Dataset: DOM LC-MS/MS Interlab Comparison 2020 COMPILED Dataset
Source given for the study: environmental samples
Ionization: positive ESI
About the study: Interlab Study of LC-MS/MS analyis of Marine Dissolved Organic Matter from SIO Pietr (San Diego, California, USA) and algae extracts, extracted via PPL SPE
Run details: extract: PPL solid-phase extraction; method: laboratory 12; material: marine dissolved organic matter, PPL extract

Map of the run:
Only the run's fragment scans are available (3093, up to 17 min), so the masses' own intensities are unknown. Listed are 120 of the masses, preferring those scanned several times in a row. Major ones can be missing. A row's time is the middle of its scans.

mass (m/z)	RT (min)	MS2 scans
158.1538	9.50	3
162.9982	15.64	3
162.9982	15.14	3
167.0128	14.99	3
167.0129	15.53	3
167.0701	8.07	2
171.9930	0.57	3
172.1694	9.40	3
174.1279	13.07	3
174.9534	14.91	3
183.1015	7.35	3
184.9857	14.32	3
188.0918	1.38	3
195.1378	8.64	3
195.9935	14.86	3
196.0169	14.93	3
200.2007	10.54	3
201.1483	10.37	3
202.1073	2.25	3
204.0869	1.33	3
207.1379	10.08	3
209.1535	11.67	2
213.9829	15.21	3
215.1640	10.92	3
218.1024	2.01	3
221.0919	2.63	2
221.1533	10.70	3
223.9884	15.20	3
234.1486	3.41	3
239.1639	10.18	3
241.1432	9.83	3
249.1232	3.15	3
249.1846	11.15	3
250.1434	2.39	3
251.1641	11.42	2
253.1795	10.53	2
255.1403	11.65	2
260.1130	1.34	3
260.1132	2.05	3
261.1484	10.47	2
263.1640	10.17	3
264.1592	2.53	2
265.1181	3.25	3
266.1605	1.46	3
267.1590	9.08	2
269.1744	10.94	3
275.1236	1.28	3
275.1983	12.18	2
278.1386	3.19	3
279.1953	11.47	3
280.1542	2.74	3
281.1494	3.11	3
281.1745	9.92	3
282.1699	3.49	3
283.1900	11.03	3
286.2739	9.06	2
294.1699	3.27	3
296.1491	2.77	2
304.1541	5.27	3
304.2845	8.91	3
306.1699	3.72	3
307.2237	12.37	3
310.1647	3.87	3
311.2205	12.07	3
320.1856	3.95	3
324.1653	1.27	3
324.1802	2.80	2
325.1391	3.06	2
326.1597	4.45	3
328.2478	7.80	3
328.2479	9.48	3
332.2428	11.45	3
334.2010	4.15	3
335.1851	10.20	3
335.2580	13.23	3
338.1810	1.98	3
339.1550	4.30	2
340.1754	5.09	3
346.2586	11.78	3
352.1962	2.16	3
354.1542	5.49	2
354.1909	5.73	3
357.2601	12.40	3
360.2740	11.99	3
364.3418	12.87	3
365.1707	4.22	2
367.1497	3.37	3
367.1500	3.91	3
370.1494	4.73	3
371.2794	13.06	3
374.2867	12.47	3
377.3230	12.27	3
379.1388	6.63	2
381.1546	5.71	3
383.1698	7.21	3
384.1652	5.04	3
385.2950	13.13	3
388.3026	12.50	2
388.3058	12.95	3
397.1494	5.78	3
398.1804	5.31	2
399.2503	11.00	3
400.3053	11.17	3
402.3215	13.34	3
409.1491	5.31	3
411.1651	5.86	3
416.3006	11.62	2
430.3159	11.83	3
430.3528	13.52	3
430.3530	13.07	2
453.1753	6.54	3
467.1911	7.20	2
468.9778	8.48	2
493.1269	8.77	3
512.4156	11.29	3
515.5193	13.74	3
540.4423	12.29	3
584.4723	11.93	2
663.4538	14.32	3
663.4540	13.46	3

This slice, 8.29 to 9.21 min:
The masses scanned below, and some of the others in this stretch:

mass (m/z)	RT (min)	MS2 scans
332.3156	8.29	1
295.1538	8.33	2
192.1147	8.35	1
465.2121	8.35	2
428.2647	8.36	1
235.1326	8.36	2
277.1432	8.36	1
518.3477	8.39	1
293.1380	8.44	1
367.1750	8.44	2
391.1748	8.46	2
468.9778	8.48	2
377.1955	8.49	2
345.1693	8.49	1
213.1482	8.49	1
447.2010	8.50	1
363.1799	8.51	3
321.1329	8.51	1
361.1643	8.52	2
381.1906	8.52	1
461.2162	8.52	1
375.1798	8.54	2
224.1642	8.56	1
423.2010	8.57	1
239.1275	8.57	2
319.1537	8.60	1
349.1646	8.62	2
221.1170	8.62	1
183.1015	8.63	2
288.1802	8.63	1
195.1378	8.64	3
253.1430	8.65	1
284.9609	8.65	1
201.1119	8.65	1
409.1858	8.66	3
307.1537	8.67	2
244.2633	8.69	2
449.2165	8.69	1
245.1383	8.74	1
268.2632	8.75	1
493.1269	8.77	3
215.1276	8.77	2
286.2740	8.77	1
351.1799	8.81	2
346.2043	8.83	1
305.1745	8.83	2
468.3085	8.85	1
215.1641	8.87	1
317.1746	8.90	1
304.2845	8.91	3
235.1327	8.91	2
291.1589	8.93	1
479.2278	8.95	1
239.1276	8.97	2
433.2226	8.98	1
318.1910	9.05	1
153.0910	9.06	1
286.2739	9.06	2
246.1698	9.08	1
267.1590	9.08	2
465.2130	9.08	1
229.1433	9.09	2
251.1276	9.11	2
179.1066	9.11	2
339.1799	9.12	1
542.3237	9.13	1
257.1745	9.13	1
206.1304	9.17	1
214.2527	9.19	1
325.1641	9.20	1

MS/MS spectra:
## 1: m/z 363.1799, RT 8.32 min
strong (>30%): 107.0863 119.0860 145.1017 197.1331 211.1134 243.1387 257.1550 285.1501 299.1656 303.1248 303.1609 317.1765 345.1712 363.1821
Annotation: Ion C20H27O6+, likely [M+H]+ of C20H26O6; structure open.
Peak assignments:
m/z 107.0863 C8H11+
m/z 119.0860 C9H11+
m/z 197.1331 C15H17+
m/z 211.1134 C15H15O+
m/z 243.1387 C16H19O2+
m/z 257.1550 C17H21O2+
m/z 285.1501 C18H21O3+ (C2H6O3 lost)
m/z 299.1656 C19H23O3+ (CH2O2 + H2O lost)
m/z 303.1248 C17H19O5+ (C3H8O lost)
m/z 303.1609 C18H23O4+ (C2H4O2 lost)
m/z 317.1765 C19H25O4+ (CH2O2 lost)
m/z 345.1712 C20H25O5+ (H2O lost)
m/z 363.1821 C20H27O6+ (precursor)

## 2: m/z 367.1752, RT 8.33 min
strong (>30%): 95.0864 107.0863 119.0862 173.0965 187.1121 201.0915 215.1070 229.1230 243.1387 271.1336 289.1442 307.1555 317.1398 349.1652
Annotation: Ion formula C19H27O7+; adduct and structure open.
Peak assignments:
m/z 95.0864 C7H11+
m/z 107.0863 C8H11+
m/z 119.0862 C9H11+
m/z 173.0965 C12H13O+
m/z 187.1121 C13H15O+
m/z 201.0915 C13H13O2+
m/z 215.1070 C14H15O2+
m/z 229.1230 C15H17O2+
m/z 243.1387 C16H19O2+
m/z 271.1336 C17H19O3+
m/z 289.1442 C17H21O4+ (C2H6O3 lost)
m/z 307.1555 C17H23O5+ (C2H4O2 lost)
m/z 317.1398 C18H21O5+
m/z 349.1652 C19H25O6+ (H2O lost)

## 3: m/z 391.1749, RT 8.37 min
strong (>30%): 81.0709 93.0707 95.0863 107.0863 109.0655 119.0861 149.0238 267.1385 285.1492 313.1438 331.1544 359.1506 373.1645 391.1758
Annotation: Ion C21H27O7+, likely [M+H]+ of C21H26O7; structure open.
Peak assignments:
m/z 81.0709 C6H9+
m/z 93.0707 C7H9+
m/z 95.0863 C7H11+
m/z 107.0863 C8H11+
m/z 109.0655 C7H9O+
m/z 119.0861 C9H11+
m/z 149.0238 C8H5O3+
m/z 267.1385 C18H19O2+
m/z 285.1492 C18H21O3+
m/z 313.1438 C19H21O4+ (C2H6O3 lost)
m/z 331.1544 C19H23O5+ (C2H4O2 lost)
m/z 359.1506 C20H23O6+ (CH4O lost)
m/z 391.1758 C21H27O7+ (precursor)

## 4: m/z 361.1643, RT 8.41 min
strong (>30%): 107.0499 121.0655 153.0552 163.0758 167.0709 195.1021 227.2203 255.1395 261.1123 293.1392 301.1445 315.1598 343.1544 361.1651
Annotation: Ion formula C20H25O6+; adduct and structure open.
Peak assignments:
m/z 107.0499 C7H7O+
m/z 121.0655 C8H9O+
m/z 153.0552 C8H9O3+
m/z 163.0758 C10H11O2+
m/z 167.0709 C9H11O3+
m/z 195.1021 C11H15O3+
m/z 255.1395 C17H19O2+
m/z 261.1123 C15H17O4+
m/z 293.1392 C16H21O5+ (C4H4O lost)
m/z 301.1445 C18H21O4+ (C2H4O2 lost)
m/z 315.1598 C19H23O4+ (CH2O2 lost)
m/z 343.1544 C20H23O5+ (H2O lost)
m/z 361.1651 C20H25O6+ (precursor)

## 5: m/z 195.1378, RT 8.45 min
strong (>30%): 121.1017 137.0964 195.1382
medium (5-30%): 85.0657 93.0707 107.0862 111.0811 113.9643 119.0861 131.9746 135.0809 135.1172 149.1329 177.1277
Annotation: Ion formula C12H19O2+; adduct and structure open.
Peak assignments:
m/z 85.0657 C5H9O+
m/z 93.0707 C7H9+
m/z 107.0862 C8H11+ (C4H8O2 lost)
m/z 111.0811 C7H11O+ (C5H8O lost)
m/z 119.0861 C9H11+ (C3H8O2 lost)
m/z 135.1172 C10H15+ (C2H4O2 lost)
m/z 137.0964 C9H13O+ (C3H6O lost)
m/z 149.1329 C11H17+ (CH2O2 lost)
m/z 177.1277 C12H17O+ (H2O lost)
m/z 195.1382 C12H19O2+ (precursor)

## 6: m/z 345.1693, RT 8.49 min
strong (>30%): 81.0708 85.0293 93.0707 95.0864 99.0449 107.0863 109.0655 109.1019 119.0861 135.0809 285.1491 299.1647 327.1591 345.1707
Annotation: Ion formula C20H25O5+; adduct and structure open.
Peak assignments:
m/z 81.0708 C6H9+
m/z 85.0293 C4H5O2+
m/z 93.0707 C7H9+
m/z 95.0864 C7H11+
m/z 99.0449 C5H7O2+
m/z 107.0863 C8H11+
m/z 109.0655 C7H9O+
m/z 109.1019 C8H13+
m/z 119.0861 C9H11+
m/z 285.1491 C18H21O3+ (C2H4O2 lost)
m/z 299.1647 C19H23O3+ (CH2O2 lost)
m/z 345.1707 C20H25O5+ (precursor)

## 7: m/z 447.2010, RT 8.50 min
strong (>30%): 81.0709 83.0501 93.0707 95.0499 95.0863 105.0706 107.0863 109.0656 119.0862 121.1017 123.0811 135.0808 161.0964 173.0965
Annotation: Ion formula C24H31O8+; adduct and structure open.
Peak assignments:
m/z 81.0709 C6H9+
m/z 83.0501 C5H7O+
m/z 93.0707 C7H9+
m/z 95.0499 C6H7O+
m/z 95.0863 C7H11+
m/z 105.0706 C8H9+
m/z 107.0863 C8H11+
m/z 109.0656 C7H9O+
m/z 119.0862 C9H11+
m/z 161.0964 C11H13O+
m/z 173.0965 C12H13O+

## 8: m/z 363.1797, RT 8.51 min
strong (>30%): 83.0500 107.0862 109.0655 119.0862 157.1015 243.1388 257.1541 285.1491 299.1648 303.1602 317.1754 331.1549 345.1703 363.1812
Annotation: Ion formula C20H27O6+; adduct and structure open.
Peak assignments:
m/z 83.0500 C5H7O+
m/z 107.0862 C8H11+
m/z 109.0655 C7H9O+
m/z 119.0862 C9H11+
m/z 157.1015 C12H13+
m/z 243.1388 C16H19O2+
m/z 257.1541 C17H21O2+
m/z 285.1491 C18H21O3+ (C2H6O3 lost)
m/z 299.1648 C19H23O3+ (CH2O2 + H2O lost)
m/z 303.1602 C18H23O4+ (C2H4O2 lost)
m/z 317.1754 C19H25O4+ (CH2O2 lost)
m/z 331.1549 C19H23O5+ (CH4O lost)
m/z 345.1703 C20H25O5+ (H2O lost)
m/z 363.1812 C20H27O6+ (precursor)

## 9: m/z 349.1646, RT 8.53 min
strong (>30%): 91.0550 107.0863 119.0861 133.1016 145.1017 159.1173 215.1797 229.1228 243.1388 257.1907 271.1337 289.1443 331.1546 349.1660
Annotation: Ion formula C19H25O6+; adduct and structure open.
Peak assignments:
m/z 91.0550 C7H7+
m/z 107.0863 C8H11+
m/z 119.0861 C9H11+
m/z 159.1173 C12H15+
m/z 215.1797 C16H23+
m/z 229.1228 C15H17O2+
m/z 243.1388 C16H19O2+
m/z 271.1337 C17H19O3+ (C2H6O3 lost)
m/z 289.1443 C17H21O4+ (C2H4O2 lost)
m/z 331.1546 C19H23O5+ (H2O lost)
m/z 349.1660 C19H25O6+ (precursor)

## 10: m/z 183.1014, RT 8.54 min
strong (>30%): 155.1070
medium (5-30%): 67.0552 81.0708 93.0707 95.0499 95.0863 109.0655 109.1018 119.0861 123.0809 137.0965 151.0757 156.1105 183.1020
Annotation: Ion formula C10H15O3+; adduct and structure open.
Peak assignments:
m/z 67.0552 C5H7+
m/z 81.0708 C6H9+
m/z 93.0707 C7H9+ (C3H6O3 lost)
m/z 95.0499 C6H7O+ (C4H8O2 lost)
m/z 95.0863 C7H11+ (C3H4O3 lost)
m/z 109.0655 C7H9O+ (C3H6O2 lost)
m/z 109.1018 C8H13+ (C2H2O3 lost)
m/z 119.0861 C9H11+ (CH2O2 + H2O lost)
m/z 137.0965 C9H13O+ (CH2O2 lost)
m/z 151.0757 C9H11O2+ (CH4O lost)
m/z 155.1070 C9H15O2+ (CO lost)
m/z 183.1020 C10H15O3+ (precursor)

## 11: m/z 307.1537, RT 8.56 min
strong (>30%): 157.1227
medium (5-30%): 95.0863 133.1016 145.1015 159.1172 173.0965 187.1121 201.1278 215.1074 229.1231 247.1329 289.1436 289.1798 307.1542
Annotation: Ion formula C17H23O5+; adduct and structure open.
Peak assignments:
m/z 95.0863 C7H11+
m/z 157.1227 C9H17O2+
m/z 159.1172 C12H15+
m/z 173.0965 C12H13O+
m/z 187.1121 C13H15O+
m/z 201.1278 C14H17O+
m/z 215.1074 C14H15O2+ (C3H8O3 lost)
m/z 229.1231 C15H17O2+ (C2H6O3 lost)
m/z 289.1436 C17H21O4+ (H2O lost)
m/z 307.1542 C17H23O5+ (precursor)

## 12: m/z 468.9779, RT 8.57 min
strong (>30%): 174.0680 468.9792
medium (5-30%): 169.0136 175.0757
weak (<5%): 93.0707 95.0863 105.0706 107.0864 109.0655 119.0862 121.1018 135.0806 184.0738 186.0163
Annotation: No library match. No confident formula. Small ions: 119.0862 C9H11+, 109.0655 C7H9O+, 107.0864 C8H11+, 105.0706 C8H9+, 95.0863 C7H11+, 93.0707 C7H9+.

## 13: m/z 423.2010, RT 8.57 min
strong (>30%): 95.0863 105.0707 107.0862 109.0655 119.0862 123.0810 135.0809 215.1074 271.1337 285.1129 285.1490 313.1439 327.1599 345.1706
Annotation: Ion C22H31O8+, likely [M+H]+ of C22H30O8; structure open.
Peak assignments:
m/z 95.0863 C7H11+
m/z 105.0707 C8H9+
m/z 107.0862 C8H11+
m/z 109.0655 C7H9O+
m/z 119.0862 C9H11+
m/z 215.1074 C14H15O2+
m/z 271.1337 C17H19O3+
m/z 285.1490 C18H21O3+
m/z 313.1439 C19H21O4+
m/z 327.1599 C20H23O4+
m/z 345.1706 C20H25O5+ (C2H6O3 lost)

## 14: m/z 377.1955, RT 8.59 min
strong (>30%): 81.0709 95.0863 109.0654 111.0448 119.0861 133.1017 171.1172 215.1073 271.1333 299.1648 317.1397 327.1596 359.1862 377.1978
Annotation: Ion C21H29O6+, likely [M+H]+ of C21H28O6; structure open.
Ranked candidates for C21H28O6 [M+H]+:
picrasin B, COC1=C(C)C2CC(=O)OC3CC4C(C)CC(O)C(=O)C4(C)C(C1=O)C32C, p=0.26
COC1CC2C3(C)CCCC2(C2=C1C(O)=C(C(C)C)C(=O)C2=O)C(O)OC3, p=0.04
COC1=CC(C)C2CC3OC(=O)CC4C(C)=C(O)C(=O)C(C34C)C2(C)C1O (in silico), p=0.03
something else, p=0.67
Peak assignments:
m/z 81.0709 C6H9+
m/z 95.0863 C7H11+
m/z 109.0654 C7H9O+
m/z 111.0448 C6H7O2+
m/z 119.0861 C9H11+
m/z 171.1172 C13H15+
m/z 215.1073 C14H15O2+
m/z 271.1333 C17H19O3+
m/z 299.1648 C19H23O3+ (C2H6O3 lost)
m/z 317.1397 C18H21O5+ (C3H8O lost)
m/z 327.1596 C20H23O4+
m/z 359.1862 C21H27O5+ (H2O lost)
m/z 377.1978 C21H29O6+ (precursor)

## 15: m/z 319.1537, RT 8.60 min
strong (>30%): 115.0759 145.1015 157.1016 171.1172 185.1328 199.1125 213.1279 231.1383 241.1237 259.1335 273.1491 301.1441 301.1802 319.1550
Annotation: Ion formula C18H23O5+; adduct and structure open.
Peak assignments:
m/z 115.0759 C6H11O2+
m/z 157.1016 C12H13+
m/z 171.1172 C13H15+
m/z 185.1328 C14H17+
m/z 199.1125 C14H15O+
m/z 213.1279 C15H17O+
m/z 231.1383 C15H19O2+ (C3H4O3 lost)
m/z 241.1237 C16H17O2+ (C2H6O3 lost)
m/z 259.1335 C16H19O3+ (C2H4O2 lost)
m/z 273.1491 C17H21O3+ (CH2O2 lost)
m/z 301.1441 C18H21O4+ (H2O lost)
m/z 319.1550 C18H23O5+ (precursor)

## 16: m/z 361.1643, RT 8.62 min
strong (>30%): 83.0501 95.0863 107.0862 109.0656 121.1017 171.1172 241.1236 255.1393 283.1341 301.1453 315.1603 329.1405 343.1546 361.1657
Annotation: Ion formula C20H25O6+; adduct and structure open.
Peak assignments:
m/z 83.0501 C5H7O+
m/z 95.0863 C7H11+
m/z 107.0862 C8H11+
m/z 109.0656 C7H9O+
m/z 171.1172 C13H15+
m/z 241.1236 C16H17O2+
m/z 255.1393 C17H19O2+
m/z 283.1341 C18H19O3+ (C2H6O3 lost)
m/z 301.1453 C18H21O4+ (C2H4O2 lost)
m/z 315.1603 C19H23O4+ (CH2O2 lost)
m/z 329.1405 C19H21O5+ (CH4O lost)
m/z 343.1546 C20H23O5+ (H2O lost)
m/z 361.1657 C20H25O6+ (precursor)

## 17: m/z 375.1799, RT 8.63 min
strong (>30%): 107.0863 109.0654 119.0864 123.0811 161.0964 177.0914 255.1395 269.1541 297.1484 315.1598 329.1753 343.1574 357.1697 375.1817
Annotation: Ion formula C21H27O6+; adduct and structure open.
Peak assignments:
m/z 107.0863 C8H11+
m/z 109.0654 C7H9O+
m/z 119.0864 C9H11+
m/z 161.0964 C11H13O+
m/z 177.0914 C11H13O2+
m/z 255.1395 C17H19O2+
m/z 269.1541 C18H21O2+
m/z 315.1598 C19H23O4+ (C2H4O2 lost)
m/z 329.1753 C20H25O4+ (CH2O2 lost)
m/z 375.1817 C21H27O6+ (precursor)

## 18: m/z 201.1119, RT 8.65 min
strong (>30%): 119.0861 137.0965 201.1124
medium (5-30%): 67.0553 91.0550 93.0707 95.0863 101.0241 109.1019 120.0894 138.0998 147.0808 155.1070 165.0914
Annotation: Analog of Azelaic acid (O=C(O)CCCCCCCC(=O)O); mass difference +12.0000, +C. So [M+H]+ of C10H16O4. Treat the relationship as a lead only.
Peak assignments:
m/z 67.0553 C5H7+
m/z 91.0550 C7H7+
m/z 93.0707 C7H9+
m/z 95.0863 C7H11+
m/z 109.1019 C8H13+ (C2H4O4 lost)
m/z 119.0861 C9H11+
m/z 137.0965 C9H13O+ (CH2O2 + H2O lost)
m/z 147.0808 C10H11O+ (3 H2O lost)
m/z 155.1070 C9H15O2+ (CH2O2 lost)
m/z 165.0914 C10H13O2+ (2 H2O lost)
m/z 201.1124 C10H17O4+ (precursor)

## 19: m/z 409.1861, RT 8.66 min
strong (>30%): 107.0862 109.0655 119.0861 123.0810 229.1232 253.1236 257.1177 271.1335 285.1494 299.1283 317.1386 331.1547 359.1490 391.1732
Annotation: Ion C21H29O8+, likely [M+H]+ of C21H28O8; structure open.
Peak assignments:
m/z 107.0862 C8H11+
m/z 109.0655 C7H9O+
m/z 119.0861 C9H11+
m/z 229.1232 C15H17O2+
m/z 257.1177 C16H17O3+
m/z 271.1335 C17H19O3+
m/z 285.1494 C18H21O3+
m/z 299.1283 C18H19O4+
m/z 317.1386 C18H21O5+ (C3H8O3 lost)
m/z 331.1547 C19H23O5+ (C2H6O3 lost)

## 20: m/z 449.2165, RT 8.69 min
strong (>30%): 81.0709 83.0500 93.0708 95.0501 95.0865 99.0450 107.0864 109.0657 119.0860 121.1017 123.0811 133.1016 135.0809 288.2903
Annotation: Ion C24H33O8+, likely [M+H]+ of C24H32O8; structure open.
Peak assignments:
m/z 81.0709 C6H9+
m/z 83.0500 C5H7O+
m/z 93.0708 C7H9+
m/z 95.0501 C6H7O+
m/z 95.0865 C7H11+
m/z 99.0450 C5H7O2+
m/z 107.0864 C8H11+
m/z 109.0657 C7H9O+
m/z 119.0860 C9H11+

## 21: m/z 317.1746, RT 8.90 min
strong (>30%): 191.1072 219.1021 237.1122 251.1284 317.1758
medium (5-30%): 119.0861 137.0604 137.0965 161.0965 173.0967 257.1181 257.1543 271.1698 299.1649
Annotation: Ion formula C19H25O4+; adduct and structure open.
Peak assignments:
m/z 119.0861 C9H11+
m/z 137.0604 C8H9O2+
m/z 137.0965 C9H13O+
m/z 161.0965 C11H13O+
m/z 173.0967 C12H13O+
m/z 191.1072 C12H15O2+
m/z 219.1021 C13H15O3+ (C6H10O lost)
m/z 251.1284 C14H19O4+ (C5H6 lost)
m/z 257.1181 C16H17O3+ (C3H8O lost)
m/z 257.1543 C17H21O2+ (C2H4O2 lost)
m/z 271.1698 C18H23O2+ (CH2O2 lost)
m/z 299.1649 C19H23O3+ (H2O lost)
m/z 317.1758 C19H25O4+ (precursor)

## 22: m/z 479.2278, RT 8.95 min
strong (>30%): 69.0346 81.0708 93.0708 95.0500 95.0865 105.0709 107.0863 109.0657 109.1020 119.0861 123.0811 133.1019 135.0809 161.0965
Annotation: Ion C25H35O9+, likely [M+H]+ of C25H34O9; structure open.
Peak assignments:
m/z 69.0346 C4H5O+
m/z 81.0708 C6H9+
m/z 93.0708 C7H9+
m/z 95.0500 C6H7O+
m/z 95.0865 C7H11+
m/z 105.0709 C8H9+
m/z 107.0863 C8H11+
m/z 109.0657 C7H9O+
m/z 109.1020 C8H13+
m/z 119.0861 C9H11+
m/z 161.0965 C11H13O+

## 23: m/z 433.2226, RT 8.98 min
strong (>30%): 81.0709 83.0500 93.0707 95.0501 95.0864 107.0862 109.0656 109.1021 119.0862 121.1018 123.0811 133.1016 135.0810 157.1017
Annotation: Ion formula C24H33O7+; adduct and structure open.
Peak assignments:
m/z 81.0709 C6H9+
m/z 83.0500 C5H7O+
m/z 93.0707 C7H9+
m/z 95.0501 C6H7O+
m/z 95.0864 C7H11+
m/z 107.0862 C8H11+
m/z 109.0656 C7H9O+
m/z 109.1021 C8H13+
m/z 119.0862 C9H11+
m/z 157.1017 C12H13+

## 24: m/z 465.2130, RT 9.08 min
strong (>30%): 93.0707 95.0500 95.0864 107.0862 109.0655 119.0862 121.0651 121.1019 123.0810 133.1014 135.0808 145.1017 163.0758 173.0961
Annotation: Ion C24H33O9+, likely [M+H]+ of C24H32O9; structure open.
Peak assignments:
m/z 93.0707 C7H9+
m/z 95.0500 C6H7O+
m/z 95.0864 C7H11+
m/z 107.0862 C8H11+
m/z 109.0655 C7H9O+
m/z 119.0862 C9H11+
m/z 121.0651 C8H9O+
m/z 163.0758 C10H11O2+
m/z 173.0961 C12H13O+

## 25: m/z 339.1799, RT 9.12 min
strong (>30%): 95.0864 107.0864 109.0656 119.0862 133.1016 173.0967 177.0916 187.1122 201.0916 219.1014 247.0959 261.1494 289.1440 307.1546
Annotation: Ion formula C18H27O6+; adduct and structure open.
Peak assignments:
m/z 95.0864 C7H11+
m/z 107.0864 C8H11+
m/z 109.0656 C7H9O+
m/z 119.0862 C9H11+
m/z 173.0967 C12H13O+
m/z 177.0916 C11H13O2+
m/z 187.1122 C13H15O+
m/z 261.1494 C16H21O3+ (C2H6O3 lost)
m/z 289.1440 C17H21O4+
m/z 307.1546 C17H23O5+ (CH4O lost)

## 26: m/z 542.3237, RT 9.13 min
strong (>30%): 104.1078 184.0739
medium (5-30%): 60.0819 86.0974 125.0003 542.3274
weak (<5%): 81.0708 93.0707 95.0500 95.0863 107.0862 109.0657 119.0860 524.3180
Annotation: Lipid: LPC 20:5 (C28H48NO7P, [M+H]+).
Peak assignments:
m/z 60.0819 C3H10N+
m/z 86.0974 C5H12N+
m/z 95.0863 C7H11+
m/z 104.1078 C5H14NO+
m/z 107.0862 C8H11+
m/z 119.0860 C9H11+
m/z 125.0003 C2H6O4P+
m/z 184.0739 C5H15NO4P+
m/z 524.3180 C28H47NO6P+ (H2O lost)
m/z 542.3274 C28H49NO7P+ (precursor)

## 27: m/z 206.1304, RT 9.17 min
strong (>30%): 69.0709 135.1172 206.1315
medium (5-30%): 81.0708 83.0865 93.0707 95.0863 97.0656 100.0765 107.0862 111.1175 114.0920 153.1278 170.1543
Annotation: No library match. No confident formula. Neutral losses: HCl to 170.1543. Small ions: 135.1172 C10H15+, 114.0920 C6H12NO+, 111.1175 C8H15+, 107.0862 C8H11+, 100.0765 C5H10NO+, 97.0656 C6H9O+, 95.0863 C7H11+, 93.0707 C7H9+, 83.0865 C6H11+, 81.0708 C6H9+.

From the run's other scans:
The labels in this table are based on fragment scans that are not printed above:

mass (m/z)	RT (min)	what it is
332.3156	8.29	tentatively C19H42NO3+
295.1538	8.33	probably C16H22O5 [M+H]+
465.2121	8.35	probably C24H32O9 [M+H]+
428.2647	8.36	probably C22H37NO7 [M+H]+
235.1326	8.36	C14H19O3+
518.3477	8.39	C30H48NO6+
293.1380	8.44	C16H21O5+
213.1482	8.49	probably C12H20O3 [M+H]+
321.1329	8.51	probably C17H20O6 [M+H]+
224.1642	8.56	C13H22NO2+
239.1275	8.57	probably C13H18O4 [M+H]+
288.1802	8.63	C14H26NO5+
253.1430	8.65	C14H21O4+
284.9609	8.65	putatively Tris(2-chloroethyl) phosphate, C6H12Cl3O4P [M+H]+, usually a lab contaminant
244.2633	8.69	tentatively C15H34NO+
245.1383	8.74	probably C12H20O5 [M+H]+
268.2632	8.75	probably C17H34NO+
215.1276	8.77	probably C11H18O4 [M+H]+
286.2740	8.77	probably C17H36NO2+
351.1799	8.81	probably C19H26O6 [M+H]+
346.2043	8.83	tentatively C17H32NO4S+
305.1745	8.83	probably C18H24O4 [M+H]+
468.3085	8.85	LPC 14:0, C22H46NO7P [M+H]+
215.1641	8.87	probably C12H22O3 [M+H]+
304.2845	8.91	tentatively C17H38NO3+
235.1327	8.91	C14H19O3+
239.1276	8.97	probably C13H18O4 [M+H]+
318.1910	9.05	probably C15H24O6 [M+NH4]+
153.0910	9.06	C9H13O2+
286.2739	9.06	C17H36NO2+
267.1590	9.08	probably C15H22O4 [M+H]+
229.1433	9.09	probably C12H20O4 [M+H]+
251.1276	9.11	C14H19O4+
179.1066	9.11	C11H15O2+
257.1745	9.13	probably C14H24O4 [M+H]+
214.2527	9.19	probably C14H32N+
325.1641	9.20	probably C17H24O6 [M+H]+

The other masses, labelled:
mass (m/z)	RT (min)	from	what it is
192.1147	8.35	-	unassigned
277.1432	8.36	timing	probably [M+H-H2O]+ of the molecule that gives 295.1538 (C16H22O5)
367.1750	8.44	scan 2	C19H27O7+
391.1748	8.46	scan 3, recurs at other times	probably C21H26O7 [M+H]+ (perhaps background, or a peak's tail)
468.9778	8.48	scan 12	unassigned
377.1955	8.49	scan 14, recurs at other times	probably C21H28O6 [M+H]+ (perhaps background, or a peak's tail)
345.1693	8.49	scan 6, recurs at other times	C20H25O5+ (perhaps background, or a peak's tail)
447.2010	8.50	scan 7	C24H31O8+
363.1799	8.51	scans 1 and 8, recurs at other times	probably C20H26O6 [M+H]+ (perhaps background, or a peak's tail)
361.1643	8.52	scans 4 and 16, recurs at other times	C20H25O6+ (perhaps background, or a peak's tail)
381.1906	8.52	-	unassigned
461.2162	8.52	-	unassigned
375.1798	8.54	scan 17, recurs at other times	C21H27O6+ (perhaps background, or a peak's tail)
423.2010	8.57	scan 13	probably C22H30O8 [M+H]+
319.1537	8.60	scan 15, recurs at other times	C18H23O5+ (perhaps background, or a peak's tail)
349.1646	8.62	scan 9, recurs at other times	C19H25O6+ (perhaps background, or a peak's tail)
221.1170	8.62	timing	probably [M+H-H2O]+ of the molecule that gives 239.1275 (C13H18O4)
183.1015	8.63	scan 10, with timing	probably [M+H-H2O]+ of the molecule that gives 201.1119 (C10H16O4)
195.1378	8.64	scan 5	C12H19O2+
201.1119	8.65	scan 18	probably C10H16O4 [M+H]+
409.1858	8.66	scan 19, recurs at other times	probably C21H28O8 [M+H]+ (perhaps background, or a peak's tail)
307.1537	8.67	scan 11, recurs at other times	C17H23O5+ (perhaps background, or a peak's tail)
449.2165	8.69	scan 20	probably C24H32O8 [M+H]+
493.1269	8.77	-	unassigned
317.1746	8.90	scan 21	C19H25O4+
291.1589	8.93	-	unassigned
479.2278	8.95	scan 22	probably C25H34O9 [M+H]+
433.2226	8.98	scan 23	C24H33O7+
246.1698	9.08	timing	probably [M+NH4]+ of the molecule that gives 229.1433 (C12H20O4)
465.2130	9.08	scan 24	probably C24H32O9 [M+H]+
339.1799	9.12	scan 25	C18H27O6+
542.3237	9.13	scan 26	LPC 20:5, C28H48NO7P [M+H]+
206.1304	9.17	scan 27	unassigned

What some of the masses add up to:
- At 8.33 min, 2 masses probably come from one molecule, C16H22O5: 295.1538 [M+H]+ and 277.1432 [M+H-H2O]+.
- At 8.57 min, 2 masses probably come from one molecule, C13H18O4: 239.1275 [M+H]+ and 221.1170 [M+H-H2O]+.
- At 8.65 min, 2 masses probably come from one molecule, C10H16O4: 201.1119 [M+H]+ and 183.1015 [M+H-H2O]+.
- At 9.09 min, 2 masses probably come from one molecule, C12H20O4: 229.1433 [M+H]+ and 246.1698 [M+NH4]+.